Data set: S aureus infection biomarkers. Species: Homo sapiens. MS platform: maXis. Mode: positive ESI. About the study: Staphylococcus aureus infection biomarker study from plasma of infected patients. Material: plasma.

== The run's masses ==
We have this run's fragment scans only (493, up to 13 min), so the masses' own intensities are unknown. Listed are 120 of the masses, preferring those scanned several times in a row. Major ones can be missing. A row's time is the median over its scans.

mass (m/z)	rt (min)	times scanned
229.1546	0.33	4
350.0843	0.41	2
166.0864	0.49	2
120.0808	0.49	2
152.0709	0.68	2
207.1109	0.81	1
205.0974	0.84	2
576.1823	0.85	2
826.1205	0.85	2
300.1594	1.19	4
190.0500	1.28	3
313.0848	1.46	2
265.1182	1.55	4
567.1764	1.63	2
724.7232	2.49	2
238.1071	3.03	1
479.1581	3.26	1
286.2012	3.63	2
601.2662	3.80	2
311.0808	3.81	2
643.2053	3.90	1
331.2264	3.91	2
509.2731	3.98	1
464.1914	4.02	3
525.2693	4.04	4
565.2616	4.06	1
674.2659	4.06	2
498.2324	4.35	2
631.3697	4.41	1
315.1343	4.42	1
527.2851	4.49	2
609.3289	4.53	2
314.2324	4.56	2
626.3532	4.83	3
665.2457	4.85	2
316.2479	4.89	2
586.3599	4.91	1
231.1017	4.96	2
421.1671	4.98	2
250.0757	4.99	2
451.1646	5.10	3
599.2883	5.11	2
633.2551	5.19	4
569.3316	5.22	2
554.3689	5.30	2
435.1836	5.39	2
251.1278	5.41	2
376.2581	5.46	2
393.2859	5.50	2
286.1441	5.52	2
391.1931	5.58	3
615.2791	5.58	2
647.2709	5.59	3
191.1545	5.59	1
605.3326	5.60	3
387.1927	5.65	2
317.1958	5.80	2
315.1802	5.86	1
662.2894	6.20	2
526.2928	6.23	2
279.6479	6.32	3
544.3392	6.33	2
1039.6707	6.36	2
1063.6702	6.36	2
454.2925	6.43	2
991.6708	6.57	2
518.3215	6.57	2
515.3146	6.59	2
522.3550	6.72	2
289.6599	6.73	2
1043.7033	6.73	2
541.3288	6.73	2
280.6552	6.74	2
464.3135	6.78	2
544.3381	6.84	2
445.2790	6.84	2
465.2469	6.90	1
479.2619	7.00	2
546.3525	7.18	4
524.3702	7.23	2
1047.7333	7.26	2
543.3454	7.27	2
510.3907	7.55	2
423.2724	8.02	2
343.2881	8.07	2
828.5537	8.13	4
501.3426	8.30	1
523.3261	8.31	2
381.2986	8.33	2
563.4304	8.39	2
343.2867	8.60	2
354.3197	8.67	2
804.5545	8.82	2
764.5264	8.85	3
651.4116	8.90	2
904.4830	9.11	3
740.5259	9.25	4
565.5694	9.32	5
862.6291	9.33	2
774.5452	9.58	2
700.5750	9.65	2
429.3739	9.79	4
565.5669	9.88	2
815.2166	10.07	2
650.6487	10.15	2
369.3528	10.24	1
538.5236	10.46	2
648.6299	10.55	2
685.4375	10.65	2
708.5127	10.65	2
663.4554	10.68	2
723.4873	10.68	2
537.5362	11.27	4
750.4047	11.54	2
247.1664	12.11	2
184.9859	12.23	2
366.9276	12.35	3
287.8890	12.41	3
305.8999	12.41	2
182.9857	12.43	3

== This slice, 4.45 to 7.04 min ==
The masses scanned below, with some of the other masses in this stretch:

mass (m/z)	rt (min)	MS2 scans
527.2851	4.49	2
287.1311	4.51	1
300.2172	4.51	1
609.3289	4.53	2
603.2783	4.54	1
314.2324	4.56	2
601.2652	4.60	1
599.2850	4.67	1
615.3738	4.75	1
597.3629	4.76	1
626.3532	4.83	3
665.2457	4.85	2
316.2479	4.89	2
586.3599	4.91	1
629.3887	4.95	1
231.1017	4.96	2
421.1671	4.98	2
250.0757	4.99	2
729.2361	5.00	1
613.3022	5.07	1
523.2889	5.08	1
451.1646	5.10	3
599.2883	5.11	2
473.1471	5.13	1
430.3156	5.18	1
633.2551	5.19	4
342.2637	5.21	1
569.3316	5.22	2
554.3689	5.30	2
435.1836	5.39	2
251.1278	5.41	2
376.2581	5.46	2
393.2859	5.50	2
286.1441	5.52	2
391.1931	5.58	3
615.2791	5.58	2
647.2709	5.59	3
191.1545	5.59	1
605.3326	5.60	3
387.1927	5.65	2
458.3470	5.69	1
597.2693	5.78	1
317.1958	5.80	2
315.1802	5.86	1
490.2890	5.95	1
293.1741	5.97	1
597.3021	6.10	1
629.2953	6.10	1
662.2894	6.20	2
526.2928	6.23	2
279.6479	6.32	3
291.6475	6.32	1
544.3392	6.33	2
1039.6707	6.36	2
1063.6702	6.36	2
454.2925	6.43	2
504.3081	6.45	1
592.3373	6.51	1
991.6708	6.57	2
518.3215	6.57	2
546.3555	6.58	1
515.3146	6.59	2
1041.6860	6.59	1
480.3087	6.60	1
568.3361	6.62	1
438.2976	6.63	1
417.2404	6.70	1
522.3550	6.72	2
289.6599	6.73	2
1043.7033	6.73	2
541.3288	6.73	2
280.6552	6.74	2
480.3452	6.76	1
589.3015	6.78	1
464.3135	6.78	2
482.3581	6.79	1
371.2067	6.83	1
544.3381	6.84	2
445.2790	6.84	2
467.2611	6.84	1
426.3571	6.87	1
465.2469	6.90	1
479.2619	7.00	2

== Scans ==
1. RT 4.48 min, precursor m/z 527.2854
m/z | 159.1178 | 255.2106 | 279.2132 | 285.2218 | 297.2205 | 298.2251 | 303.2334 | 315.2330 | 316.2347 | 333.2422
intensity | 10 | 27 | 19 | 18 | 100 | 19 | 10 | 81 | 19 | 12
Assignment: Likely formula C27H42O10 ([M+H]+, ion C27H43O10+). Class: Steroids and steroid derivatives.
Chance of each structure for C27H42O10 [M+H]+:
  CC12CCC(O)CC1CCC1C2CCC2(C)C1CCC2(O)C(=O)COC1OC(C(=O)O)C(O)C(O)C1O: 0.15
  CC12CCC(OC3OC(C(=O)O)C(O)C(O)C3O)CC1CCC1C2CCC2(C)C1CCC2(O)C(=O)CO: 0.07
  CC12CC(=O)C3C(CCC4CC(OC5OC(C(=O)O)C(O)C(O)C5O)CCC43C)C1CCC2C(O)CO: 0.07
  none of these: 0.71
Fragment ions:
  333.2422 C21H33O3+ loss of C6H10O7
  315.2330 C21H31O2+
  303.2334 C20H31O2+
  297.2205 C21H29O+
  285.2218 C20H29O+
  279.2132 C21H27+
  255.2106 C19H27+
  159.1178 C12H15+

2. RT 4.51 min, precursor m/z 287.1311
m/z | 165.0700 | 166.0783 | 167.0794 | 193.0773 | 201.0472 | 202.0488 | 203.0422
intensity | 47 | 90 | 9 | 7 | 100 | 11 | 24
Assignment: [M+H]+ of C17H19ClN2, probably 1-[(4-Chlorophenyl)phenylmethyl]piperazine, Clc1ccc(C(c2ccccc2)N2CCNCC2)cc1. Class: Benzene and substituted derivatives.
Chance of each structure for C17H19ClN2 [M+H]+:
  1-[(4-Chlorophenyl)phenylmethyl]piperazine, Clc1ccc(C(c2ccccc2)N2CCNCC2)cc1: 0.86
  none of these: 0.14
Fragment ions:
  201.0472 C13H10Cl+ (*C(c1ccccc1)c1ccc(Cl)cc1)
  193.0773 C12H14Cl+ loss of C5H6N2
  166.0783 C13H10+•
  165.0700 C13H9+ loss of C4H11ClN2

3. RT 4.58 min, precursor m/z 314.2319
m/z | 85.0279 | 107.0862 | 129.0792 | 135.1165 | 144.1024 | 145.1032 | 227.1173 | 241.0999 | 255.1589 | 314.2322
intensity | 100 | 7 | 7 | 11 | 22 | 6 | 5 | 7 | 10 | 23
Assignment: [M+H]+ of CAR 10:1, C17H31NO4 (rule-based lipid annotation).
Fragment ions:
  314.2322 C17H32NO4+ precursor
  255.1589 C14H23O4+ loss of C3H9N
  144.1024 C7H14NO2+ loss of C10H18O2
  135.1165 C10H15+ loss of C7H17NO4
  107.0862 C8H11+
  85.0279 C4H5O2+

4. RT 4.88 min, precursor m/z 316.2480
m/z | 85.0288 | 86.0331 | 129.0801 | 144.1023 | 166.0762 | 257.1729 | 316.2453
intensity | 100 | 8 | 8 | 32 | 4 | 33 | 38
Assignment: CAR 10:0, C17H33NO4, [M+H]+; acylcarnitine by its class-specific fragments.
Fragment ions:
  316.2453 C17H34NO4+ precursor
  144.1023 C7H14NO2+ loss of C10H20O2
  85.0288 C4H5O2+

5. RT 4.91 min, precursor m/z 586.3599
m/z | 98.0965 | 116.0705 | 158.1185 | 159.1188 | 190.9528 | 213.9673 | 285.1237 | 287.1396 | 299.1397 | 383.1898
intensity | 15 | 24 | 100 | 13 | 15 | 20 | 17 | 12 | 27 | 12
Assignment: Best ion formula, uncertain: C30H52NO10+. Class: Organooxygen compounds.
Chance of each structure for C30H51NO10 [M+H]+:
  CCC1OC(=O)C(C)C(=O)C(C)C(OC2OC(C)CC(N(C)C)C2O)C(C)(OC)CC(C)C(=O)C2(C)OC2C1(C)O: 0.21
  CCC1OC(=O)C(C)C(=O)C(C)C(OC2OC(C)CC(N(C)C)C2O)C(C)(OC)CC(C)C(=O)C(CO)=CC1(C)O: 0.04
  CCC1OC(=O)C(C)C(O)C(C)C(OC2OC(C)CC(N(C)C)C2O)C(C)CC(C)C(O)C2OC1(C)C=C2C(=O)O: 0.04
  none of these: 0.71
Fragment ions:
  383.1898 C16H31O10+
  158.1185 C8H16NO2+
  116.0705 C5H10NO2+
  98.0965 C6H12N+

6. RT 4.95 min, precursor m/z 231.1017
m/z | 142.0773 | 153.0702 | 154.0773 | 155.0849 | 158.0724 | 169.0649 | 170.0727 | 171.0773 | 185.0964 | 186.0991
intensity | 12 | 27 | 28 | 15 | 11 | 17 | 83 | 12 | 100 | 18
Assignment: Likely formula C14H14O3 ([M+H]+, ion C14H15O3+). Class: Naphthalenes.
Fragment ions:
  185.0964 C13H13O+ loss of CH2O2
  170.0727 C12H10O+•
  169.0649 C12H9O+ loss of C2H6O2
  158.0724 C11H10O+•
  155.0849 C12H11+ loss of C2H4O3
  154.0773 C12H10+•
  153.0702 C12H9+ loss of C2H6O3
  142.0773 C11H10+•

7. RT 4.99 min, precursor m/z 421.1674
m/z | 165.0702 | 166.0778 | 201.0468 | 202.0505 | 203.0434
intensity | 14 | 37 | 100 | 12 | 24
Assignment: Likely formula C25H25ClN2O2 ([M+H]+, ion C25H26ClN2O2+). Class: Benzene and substituted derivatives.
Chance of each structure for C25H25ClN2O2 [M+H]+:
  O=C(O)c1ccc(CN2CCN(C(c3ccccc3)c3ccc(Cl)cc3)CC2)cc1: 0.13
  Clc1ccc(C(c2ccccc2)N2CCN(Cc3ccc4c(c3)OCO4)CC2)cc1 (in silico): 0.05
  none of these: 0.82
Fragment ions:
  201.0468 C13H10Cl+
  166.0778 C13H10+•
  165.0702 C13H9+

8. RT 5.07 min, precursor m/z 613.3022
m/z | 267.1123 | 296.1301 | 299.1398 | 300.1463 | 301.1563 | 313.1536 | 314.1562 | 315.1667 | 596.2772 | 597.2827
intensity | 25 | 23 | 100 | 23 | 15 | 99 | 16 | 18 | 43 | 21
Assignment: Likely formula C35H40N4O6 ([M+H]+, ion C35H41N4O6+). Class: Tetrapyrroles and derivatives.
Chance of each structure for C35H40N4O6 [M+H]+:
  C=CC1=C(C)C(=Cc2[nH]c(CC3N=C(C=C4NC(=O)C(C)=C4C=C)C(C)=C3CCC(=O)OC)c(CCC(=O)OC)c2C)NC1=O (in silico): 0.13
  none of these: 0.87
Fragment ions:
  596.2772 C35H38N3O6+ loss of NH3
  315.1667 C13H23N4O5+
  313.1536 C18H21N2O3+
  301.1563 C17H21N2O3+
  300.1463 C14H22NO6+
  299.1398 C17H19N2O3+
  296.1301 C18H18NO3+
  267.1123 C16H15N2O2+

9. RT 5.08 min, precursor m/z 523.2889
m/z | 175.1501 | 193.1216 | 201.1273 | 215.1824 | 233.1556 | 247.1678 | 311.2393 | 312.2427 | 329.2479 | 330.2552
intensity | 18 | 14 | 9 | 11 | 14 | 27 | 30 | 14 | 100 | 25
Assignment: Composition C28H43O9+; not identified further. Class: Steroids and steroid derivatives.
Fragment ions:
  330.2552 C22H34O2+•
  329.2479 C22H33O2+ loss of C6H10O7
  311.2393 C22H31O+
  233.1556 C15H21O2+
  201.1273 C14H17O+
  193.1216 C12H17O2+

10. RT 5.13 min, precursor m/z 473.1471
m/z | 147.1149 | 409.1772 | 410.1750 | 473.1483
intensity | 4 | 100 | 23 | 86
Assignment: Unassigned.

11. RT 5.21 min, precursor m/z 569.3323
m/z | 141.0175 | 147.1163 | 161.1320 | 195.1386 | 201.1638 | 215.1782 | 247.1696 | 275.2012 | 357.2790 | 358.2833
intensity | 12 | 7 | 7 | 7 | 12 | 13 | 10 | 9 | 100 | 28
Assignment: [M+H]+ of 23-carboxy-7-hydroxy-24-norcholan-3-yl b-D-glucopyranosiduronic acid (C30H48O10); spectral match. CC(CCC(=O)O)C1CCC2C3C(O)CC4CC(OC5OC(C(=O)O)C(O)C(O)C5O)CCC4(C)C3CCC12C A positional isomer or stereoisomer could give the same spectrum. Class: Steroids and steroid derivatives.
Fragment ions:
  357.2790 C24H37O2+
  275.2012 C18H27O2+
  247.1696 C16H23O2+
  201.1638 C15H21+
  195.1386 C12H19O2+
  161.1320 C12H17+
  147.1163 C11H15+
  141.0175 C6H5O4+

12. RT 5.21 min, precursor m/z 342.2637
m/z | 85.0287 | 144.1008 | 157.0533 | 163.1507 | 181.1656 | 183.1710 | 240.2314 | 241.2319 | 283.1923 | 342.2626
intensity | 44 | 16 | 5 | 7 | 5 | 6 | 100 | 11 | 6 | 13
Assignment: acylcarnitine; CAR 12:1; C19H35NO4; [M+H]+.
Fragment ions:
  342.2626 C19H36NO4+ precursor
  283.1923 C16H27O4+ loss of C3H9N
  240.2314 C15H30NO+ loss of C4H6O3
  85.0287 C4H5O2+

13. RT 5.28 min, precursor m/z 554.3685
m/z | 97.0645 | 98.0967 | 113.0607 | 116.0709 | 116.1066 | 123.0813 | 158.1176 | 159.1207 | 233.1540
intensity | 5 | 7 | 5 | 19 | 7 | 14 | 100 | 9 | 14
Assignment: Composition C30H52NO8+; not identified further. Class: Organooxygen compounds.
Fragment ions:
  233.1540 C15H21O2+
  158.1176 C8H16NO2+
  123.0813 C8H11O+
  116.1066 C6H14NO+
  116.0709 C5H10NO2+
  113.0607 C6H9O2+
  98.0967 C6H12N+
  97.0645 C6H9O+

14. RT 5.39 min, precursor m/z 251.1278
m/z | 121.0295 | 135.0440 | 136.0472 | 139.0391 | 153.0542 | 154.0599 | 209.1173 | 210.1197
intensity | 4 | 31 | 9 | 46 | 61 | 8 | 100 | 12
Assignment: Likely formula C14H18O4 ([M+H]+, ion C14H19O4+).
Fragment ions:
  209.1173 C12H17O3+ loss of C2H2O
  153.0542 C8H9O3+ loss of C6H10O
  139.0391 C7H7O3+ loss of C7H12O
  135.0440 C8H7O2+ loss of C6H12O2
  121.0295 C7H5O2+ loss of C7H14O2

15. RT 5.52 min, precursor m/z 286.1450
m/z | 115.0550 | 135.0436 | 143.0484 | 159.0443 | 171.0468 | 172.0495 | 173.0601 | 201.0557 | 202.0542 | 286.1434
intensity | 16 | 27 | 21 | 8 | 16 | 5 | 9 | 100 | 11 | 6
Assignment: [M+H]+ of Piperine (C17H19NO3); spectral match. O=C(C=CC=Cc1ccc2c(c1)OCO2)N1CCCCC1. Compound class: Alkaloids and derivatives.
Fragment ions:
  286.1434 C17H20NO3+ precursor
  201.0557 C12H9O3+ (*C(=O)C=CC=Cc1ccc2c(c1)OCO2)
  173.0601 C11H9O2+ (*C=CC=Cc1ccc2c(c1)OCO2)
  159.0443 C10H7O2+ loss of C7H13NO
  135.0436 C8H7O2+ loss of C9H13NO
  115.0550 C9H7+ loss of C8H13NO3

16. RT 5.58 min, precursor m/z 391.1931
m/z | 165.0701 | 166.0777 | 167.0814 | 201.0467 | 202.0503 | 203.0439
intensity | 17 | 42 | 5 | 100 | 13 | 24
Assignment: [M+H]+ of C25H27ClN2, probably Meclizine, Cc1cccc(CN2CCN(C(c3ccccc3)c3ccc(Cl)cc3)CC2)c1. Class: Benzene and substituted derivatives.
Chance of each structure for C25H27ClN2 [M+H]+:
  Meclizine, Cc1cccc(CN2CCN(C(c3ccccc3)c3ccc(Cl)cc3)CC2)c1: 0.89
  Cc1ccccc1CN1CCN(C(c2ccccc2)c2ccc(Cl)cc2)CC1: 0.03
  none of these: 0.08
Fragment ions:
  201.0467 C13H10Cl+ (*C(c1ccccc1)c1ccc(Cl)cc1)
  166.0777 C13H10+•
  165.0701 C13H9+

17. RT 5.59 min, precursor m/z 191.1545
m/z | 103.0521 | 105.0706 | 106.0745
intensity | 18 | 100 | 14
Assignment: Likely formula C12H18N2 ([M+H]+, ion C12H19N2+).
Chance of each structure for C12H18N2 [M+H]+:
  3-Methylbenzylpiperazine, Cc1cccc(CN2CCNCC2)c1: 0.12
  1-[(2-methylphenyl)methyl]piperazine, Cc1ccccc1CN1CCNCC1: 0.05
  1-[(4-methylphenyl)methyl]piperazine, Cc1ccc(CN2CCNCC2)cc1: 0.05
  none of these: 0.78
Fragment ions:
  105.0706 C8H9+ loss of C4H10N2

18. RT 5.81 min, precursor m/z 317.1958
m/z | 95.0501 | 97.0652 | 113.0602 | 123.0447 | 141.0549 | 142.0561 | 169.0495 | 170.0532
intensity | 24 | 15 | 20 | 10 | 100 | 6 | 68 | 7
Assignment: Likely formula C16H28O6 ([M+H]+, ion C16H29O6+).
Fragment ions:
  169.0495 C8H9O4+
  141.0549 C7H9O3+ loss of C9H20O3
  123.0447 C7H7O2+
  113.0602 C6H9O2+
  97.0652 C6H9O+
  95.0501 C6H7O+

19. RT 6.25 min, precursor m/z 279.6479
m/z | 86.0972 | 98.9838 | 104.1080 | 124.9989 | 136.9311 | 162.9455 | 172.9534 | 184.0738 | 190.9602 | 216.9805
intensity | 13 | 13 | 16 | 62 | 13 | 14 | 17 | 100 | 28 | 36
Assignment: Unknown.

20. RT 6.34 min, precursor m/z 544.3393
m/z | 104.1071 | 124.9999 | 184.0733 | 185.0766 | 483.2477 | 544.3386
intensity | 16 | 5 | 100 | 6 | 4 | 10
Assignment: Lipid: LPC 20:4 (C28H50NO7P, [M+H]+).
Fragment ions:
  544.3386 C28H51NO7P+ precursor
  184.0733 C5H15NO4P+
  124.9999 C2H6O4P+
  104.1071 C5H14NO+

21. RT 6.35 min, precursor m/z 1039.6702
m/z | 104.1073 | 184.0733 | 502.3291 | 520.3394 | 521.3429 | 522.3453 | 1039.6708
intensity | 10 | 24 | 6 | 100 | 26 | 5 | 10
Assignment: Best ion formula, uncertain: C52H101N2O14P2+. Much of the strong signal is not assigned to this ion.

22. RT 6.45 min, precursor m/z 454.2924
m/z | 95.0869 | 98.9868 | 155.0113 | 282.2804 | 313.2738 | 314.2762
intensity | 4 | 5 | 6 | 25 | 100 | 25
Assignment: [M+H]+ of LPE 16:0, C21H44NO7P (rule-based lipid annotation).
Fragment ions:
  313.2738 C19H37O3+ loss of C2H8NO4P
  282.2804 C18H36NO+ loss of C3H9O6P
  155.0113 C3H8O5P+

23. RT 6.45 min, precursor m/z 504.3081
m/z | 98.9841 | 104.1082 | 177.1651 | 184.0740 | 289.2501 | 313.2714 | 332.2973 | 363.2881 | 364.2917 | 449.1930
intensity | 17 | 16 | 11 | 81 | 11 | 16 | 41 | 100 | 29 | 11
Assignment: Composition C25H47NO7P+; not identified further. Class: Glycerophospholipids.
Fragment ions:
  363.2881 C23H39O3+ loss of C2H8NO4P
  332.2973 C22H38NO+ loss of C3H9O6P
  184.0740 C5H15NO4P+
  177.1651 C13H21+
  104.1082 C5H14NO+
  98.9841 H4O4P+

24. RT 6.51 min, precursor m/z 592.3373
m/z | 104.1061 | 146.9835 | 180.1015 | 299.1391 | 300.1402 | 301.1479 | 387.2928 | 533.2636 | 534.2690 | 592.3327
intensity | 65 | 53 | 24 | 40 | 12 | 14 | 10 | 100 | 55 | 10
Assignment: A weak lead: LPC 22:5, C30H52NO7P, [M+Na]+.
Fragment ions:
  592.3327 C30H52NNaO7P+ precursor
  533.2636 C27H43NaO7P+ loss of C3H9N
  301.1479 C21H19NO+•
  299.1391 C13H25NaO4P+
  180.1015 C10H14NO2+

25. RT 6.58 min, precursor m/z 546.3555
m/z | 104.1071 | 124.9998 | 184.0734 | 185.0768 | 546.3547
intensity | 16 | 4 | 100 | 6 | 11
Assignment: lysophosphatidylcholine; LPC 20:3; C28H52NO7P; [M+H]+.
Fragment ions:
  546.3547 C28H53NO7P+ precursor
  184.0734 C5H15NO4P+
  124.9998 C2H6O4P+
  104.1071 C5H14NO+

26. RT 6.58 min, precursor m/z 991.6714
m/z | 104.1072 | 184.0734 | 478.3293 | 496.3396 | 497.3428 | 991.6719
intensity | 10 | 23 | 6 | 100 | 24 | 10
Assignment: Composition C48H101N2O14P2+; not identified further. Class: Glycerophospholipids.
Fragment ions:
  991.6719 C48H101N2O14P2+ precursor
  496.3396 C24H51NO7P+
  478.3293 C24H49NO6P+
  184.0734 C5H15NO4P+
  104.1072 C5H14NO+

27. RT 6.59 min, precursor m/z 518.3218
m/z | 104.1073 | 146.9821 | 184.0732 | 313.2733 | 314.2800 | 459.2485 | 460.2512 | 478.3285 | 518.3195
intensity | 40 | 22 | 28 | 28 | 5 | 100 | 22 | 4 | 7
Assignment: Level 3: C24H50NO7P | [M+Na]+ | LPC 16:0 or isomer. Class: lysophosphatidylcholine.
Fragment ions:
  518.3195 C24H50NNaO7P+ precursor
  459.2485 C21H41NaO7P+ loss of C3H9N
  313.2733 C19H37O3+
  146.9821 C2H5NaO4P+
  104.1073 C5H14NO+

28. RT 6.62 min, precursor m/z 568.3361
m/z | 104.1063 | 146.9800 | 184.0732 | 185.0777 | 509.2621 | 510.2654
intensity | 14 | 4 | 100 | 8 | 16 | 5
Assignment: Comes out with scan 25, and together they fit one molecule, C28H52NO7P, as [M+H]+ there and [M+Na]+ here. From this scan alone: Probably LPC 22:6, C30H50NO7P, as [M+H]+.
Fragment ions:
  184.0732 C5H15NO4P+
  104.1063 C5H14NO+

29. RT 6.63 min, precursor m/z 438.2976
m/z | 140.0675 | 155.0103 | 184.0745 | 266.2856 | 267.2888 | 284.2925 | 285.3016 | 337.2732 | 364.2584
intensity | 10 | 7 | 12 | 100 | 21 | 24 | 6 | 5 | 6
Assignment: A weak lead: LPE O-16:1, C21H44NO6P, [M+H]+. This scan alone may not settle the call.
Fragment ions:
  337.2732 C21H37O3+
  266.2856 C18H36N+ loss of C3H9O6P
  184.0745 C5H15NO4P+
  155.0103 C3H8O5P+

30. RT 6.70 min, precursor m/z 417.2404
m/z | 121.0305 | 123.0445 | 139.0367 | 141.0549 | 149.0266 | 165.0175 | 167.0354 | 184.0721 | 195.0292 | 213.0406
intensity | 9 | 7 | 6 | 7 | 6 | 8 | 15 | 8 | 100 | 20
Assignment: Best ion formula, uncertain: C21H38O6P+. This ion alone may not settle the call.

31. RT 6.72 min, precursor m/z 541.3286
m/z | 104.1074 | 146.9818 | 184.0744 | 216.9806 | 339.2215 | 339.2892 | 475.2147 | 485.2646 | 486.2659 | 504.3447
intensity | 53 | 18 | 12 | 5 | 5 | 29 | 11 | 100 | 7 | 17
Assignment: Losses from the precursor: C4H8 to 485.2646. Fragments with one fitting formula: 104.1074 C5H14NO+. Commonly read as 104.1074 (choline), though other structures fit.

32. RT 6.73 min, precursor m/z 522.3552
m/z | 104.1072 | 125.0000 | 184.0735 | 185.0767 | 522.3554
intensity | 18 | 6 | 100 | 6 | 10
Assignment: lysophosphatidylcholine; LPC 18:1; C26H52NO7P; [M+H]+. Double-bond position and branching are not determined.
Fragment ions:
  522.3554 C26H53NO7P+ precursor
  184.0735 C5H15NO4P+
  125.0000 C2H6O4P+
  104.1072 C5H14NO+

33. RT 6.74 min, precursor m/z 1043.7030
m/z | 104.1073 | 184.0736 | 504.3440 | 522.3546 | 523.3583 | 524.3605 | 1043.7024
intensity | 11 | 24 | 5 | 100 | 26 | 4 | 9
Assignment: Comes out with scan 32, and together they fit one molecule, C26H52NO7P, as [M+H]+ there and [2M+H]+ here. The ion is then C52H105N2O14P2+.

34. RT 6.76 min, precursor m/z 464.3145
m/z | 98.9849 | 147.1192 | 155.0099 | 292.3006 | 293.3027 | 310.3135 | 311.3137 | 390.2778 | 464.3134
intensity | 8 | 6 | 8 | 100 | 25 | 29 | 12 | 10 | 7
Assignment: Likely formula C23H46NO6P ([M+H]+, ion C23H47NO6P+). Class: Glycerophospholipids.
Chance of each structure for C23H46NO6P [M+H]+:
  CCCCCC=CCC=CCCCCCCCCNCCOP(=O)(O)OCC(O)CO (in silico): 0.14
  none of these: 0.86
Fragment ions:
  464.3134 C23H47NO6P+ precursor
  390.2778 C20H41NO4P+ loss of C3H6O2
  292.3006 C20H38N+ loss of C3H9O6P
  155.0099 C3H8O5P+
  98.9849 H4O4P+

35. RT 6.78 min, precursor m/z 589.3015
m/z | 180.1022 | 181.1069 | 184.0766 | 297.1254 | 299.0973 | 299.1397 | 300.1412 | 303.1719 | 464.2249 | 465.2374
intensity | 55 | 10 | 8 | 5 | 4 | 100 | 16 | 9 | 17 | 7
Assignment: [M+H]+ of C33H40N4O6; a weak lead is C=CC1=C(C)C(Cc2[nH]c(Cc3[nH]c(C=C4NC(=O)C(C)=C4CC)c(C)c3CCC(=O)O)c(CCC(=O)O)c2C)NC1=O or something close to it. Class: Tetrapyrroles and derivatives.
Fragment ions:
  465.2374 C27H33N2O5+ loss of C6H8N2O
  464.2249 C31H30NO3+
  303.1719 C17H23N2O3+
  299.1397 C17H19N2O3+
  297.1254 C17H17N2O3+
  184.0766 C12H10NO+
  180.1022 C10H14NO2+

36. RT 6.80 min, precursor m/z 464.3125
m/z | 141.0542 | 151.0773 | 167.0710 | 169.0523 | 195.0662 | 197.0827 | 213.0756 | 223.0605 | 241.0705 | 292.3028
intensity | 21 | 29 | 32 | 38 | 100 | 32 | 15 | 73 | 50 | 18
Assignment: Best ion formula, uncertain: C23H47NO6P+. This scan alone may not settle the call.

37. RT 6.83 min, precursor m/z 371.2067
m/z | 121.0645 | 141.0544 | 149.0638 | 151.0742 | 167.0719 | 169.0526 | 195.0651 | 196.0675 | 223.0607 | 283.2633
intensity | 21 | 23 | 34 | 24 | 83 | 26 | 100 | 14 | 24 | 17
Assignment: Not annotated.

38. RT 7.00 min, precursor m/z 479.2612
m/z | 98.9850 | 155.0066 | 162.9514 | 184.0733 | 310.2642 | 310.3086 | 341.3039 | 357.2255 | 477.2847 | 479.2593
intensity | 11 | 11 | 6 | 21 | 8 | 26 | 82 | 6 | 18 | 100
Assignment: Composition C24H40NaO8+; not identified further. This ion alone may not settle the call. Much of the strong signal is not assigned to this ion.

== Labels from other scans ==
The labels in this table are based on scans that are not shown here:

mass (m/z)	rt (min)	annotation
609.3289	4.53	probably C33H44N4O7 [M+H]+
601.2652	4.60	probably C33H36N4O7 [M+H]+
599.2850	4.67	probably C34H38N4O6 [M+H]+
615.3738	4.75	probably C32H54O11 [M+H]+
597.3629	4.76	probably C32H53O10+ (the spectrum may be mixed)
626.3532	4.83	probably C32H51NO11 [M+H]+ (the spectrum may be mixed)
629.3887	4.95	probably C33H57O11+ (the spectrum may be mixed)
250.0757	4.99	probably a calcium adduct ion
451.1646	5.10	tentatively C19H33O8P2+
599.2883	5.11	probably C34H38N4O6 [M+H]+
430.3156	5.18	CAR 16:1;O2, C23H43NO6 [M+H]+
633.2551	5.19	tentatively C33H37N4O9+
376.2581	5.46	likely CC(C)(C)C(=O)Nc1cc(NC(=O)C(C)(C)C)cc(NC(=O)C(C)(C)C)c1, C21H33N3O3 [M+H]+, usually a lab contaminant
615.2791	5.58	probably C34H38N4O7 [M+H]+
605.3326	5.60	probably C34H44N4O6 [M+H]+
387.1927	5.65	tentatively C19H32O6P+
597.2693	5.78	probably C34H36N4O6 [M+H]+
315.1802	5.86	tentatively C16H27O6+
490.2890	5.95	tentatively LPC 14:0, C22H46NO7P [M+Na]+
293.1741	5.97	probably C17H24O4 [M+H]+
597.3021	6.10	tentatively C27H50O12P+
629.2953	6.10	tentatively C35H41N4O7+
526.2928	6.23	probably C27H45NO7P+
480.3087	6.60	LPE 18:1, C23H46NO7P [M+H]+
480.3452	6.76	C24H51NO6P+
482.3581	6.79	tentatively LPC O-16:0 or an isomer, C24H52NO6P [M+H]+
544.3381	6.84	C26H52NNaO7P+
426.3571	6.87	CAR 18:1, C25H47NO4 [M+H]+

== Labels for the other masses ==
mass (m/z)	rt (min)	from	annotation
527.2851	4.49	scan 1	probably C27H42O10 [M+H]+
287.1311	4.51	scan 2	likely 1-[(4-Chlorophenyl)phenylmethyl]piperazine, C17H19ClN2 [M+H]+
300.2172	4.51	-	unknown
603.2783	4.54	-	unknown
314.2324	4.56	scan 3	CAR 10:1, C17H31NO4 [M+H]+
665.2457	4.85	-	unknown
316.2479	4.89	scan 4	CAR 10:0, C17H33NO4 [M+H]+
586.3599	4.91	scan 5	tentatively C30H52NO10+
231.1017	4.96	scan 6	probably C14H14O3 [M+H]+
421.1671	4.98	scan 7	probably C25H25ClN2O2 [M+H]+
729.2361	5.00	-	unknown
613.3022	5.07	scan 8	probably C35H40N4O6 [M+H]+
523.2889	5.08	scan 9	C28H43O9+
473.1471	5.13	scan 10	unknown
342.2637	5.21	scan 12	CAR 12:1, C19H35NO4 [M+H]+
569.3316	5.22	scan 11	putatively 23-carboxy-7-hydroxy-24-norcholan-3-yl b-D-glucopyranosiduronic acid or an isomer, C30H48O10 [M+H]+
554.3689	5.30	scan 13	C30H52NO8+
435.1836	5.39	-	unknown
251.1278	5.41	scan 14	probably C14H18O4 [M+H]+
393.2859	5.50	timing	probably [M+NH4]+ of the molecule that gives 376.2581 (C21H33N3O3), usually a lab contaminant
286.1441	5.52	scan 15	putatively Piperine, C17H19NO3 [M+H]+
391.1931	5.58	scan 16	likely Meclizine, C25H27ClN2 [M+H]+
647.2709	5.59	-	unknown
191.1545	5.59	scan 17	probably C12H18N2 [M+H]+
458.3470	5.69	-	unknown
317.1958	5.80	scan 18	probably C16H28O6 [M+H]+
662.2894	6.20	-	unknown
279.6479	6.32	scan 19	unknown
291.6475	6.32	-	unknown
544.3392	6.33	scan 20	LPC 20:4, C28H50NO7P [M+H]+
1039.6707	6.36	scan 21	tentatively C52H101N2O14P2+ (the spectrum may be mixed)
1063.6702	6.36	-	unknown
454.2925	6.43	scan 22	LPE 16:0, C21H44NO7P [M+H]+
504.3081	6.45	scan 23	C25H47NO7P+
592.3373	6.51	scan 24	tentatively LPC 22:5, C30H52NO7P [M+Na]+
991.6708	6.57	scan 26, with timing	probably [2M+H]+ of the molecule that gives 518.3215 (tentatively LPC 16:0 or an isomer)
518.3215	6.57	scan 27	tentatively LPC 16:0 or an isomer, C24H50NO7P [M+Na]+
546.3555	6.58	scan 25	LPC 20:3, C28H52NO7P [M+H]+
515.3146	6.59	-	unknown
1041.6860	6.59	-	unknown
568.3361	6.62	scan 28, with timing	likely LPC 22:6, C30H50NO7P [M+H]+, though it may just be [M+Na]+ of the molecule that gives 546.3555 (LPC 20:3)
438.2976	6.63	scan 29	tentatively LPE O-16:1, C21H44NO6P [M+H]+
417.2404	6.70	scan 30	tentatively C21H38O6P+
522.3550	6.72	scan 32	LPC 18:1, C26H52NO7P [M+H]+
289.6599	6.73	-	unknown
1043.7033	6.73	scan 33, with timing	probably [2M+H]+ of the molecule that gives 522.3550 (LPC 18:1)
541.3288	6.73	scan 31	unknown
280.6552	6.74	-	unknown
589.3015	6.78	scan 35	tentatively C=CC1=C(C)C(Cc2[nH]c(Cc3[nH]c(C=C4NC(=O)C(C)=C4CC)c(C)c3CCC(=O)O)c(CCC(=O)O)c2C)NC1=O or an isomer, C33H40N4O6 [M+H]+
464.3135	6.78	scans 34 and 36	probably C23H46NO6P [M+H]+
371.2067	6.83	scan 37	unknown
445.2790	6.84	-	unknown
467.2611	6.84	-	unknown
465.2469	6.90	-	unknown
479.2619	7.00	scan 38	probably C24H40NaO8+ (the spectrum may be mixed)

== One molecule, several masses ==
- At 5.46 min, 2 masses probably come from one molecule, likely CC(C)(C)C(=O)Nc1cc(NC(=O)C(C)(C)C)cc(NC(=O)C(C)(C)C)c1 (C21H33N3O3), usually a lab contaminant: 376.2581 [M+H]+ and 393.2859 [M+NH4]+.
- At 6.57 min, 2 masses probably come from one molecule, tentatively LPC 16:0 or an isomer (C24H50NO7P): 518.3215 [M+Na]+ and 991.6708 [2M+H]+.
- At 6.72 min, 2 masses probably come from one molecule, LPC 18:1 (C26H52NO7P): 522.3550 [M+H]+ and 1043.7033 [2M+H]+.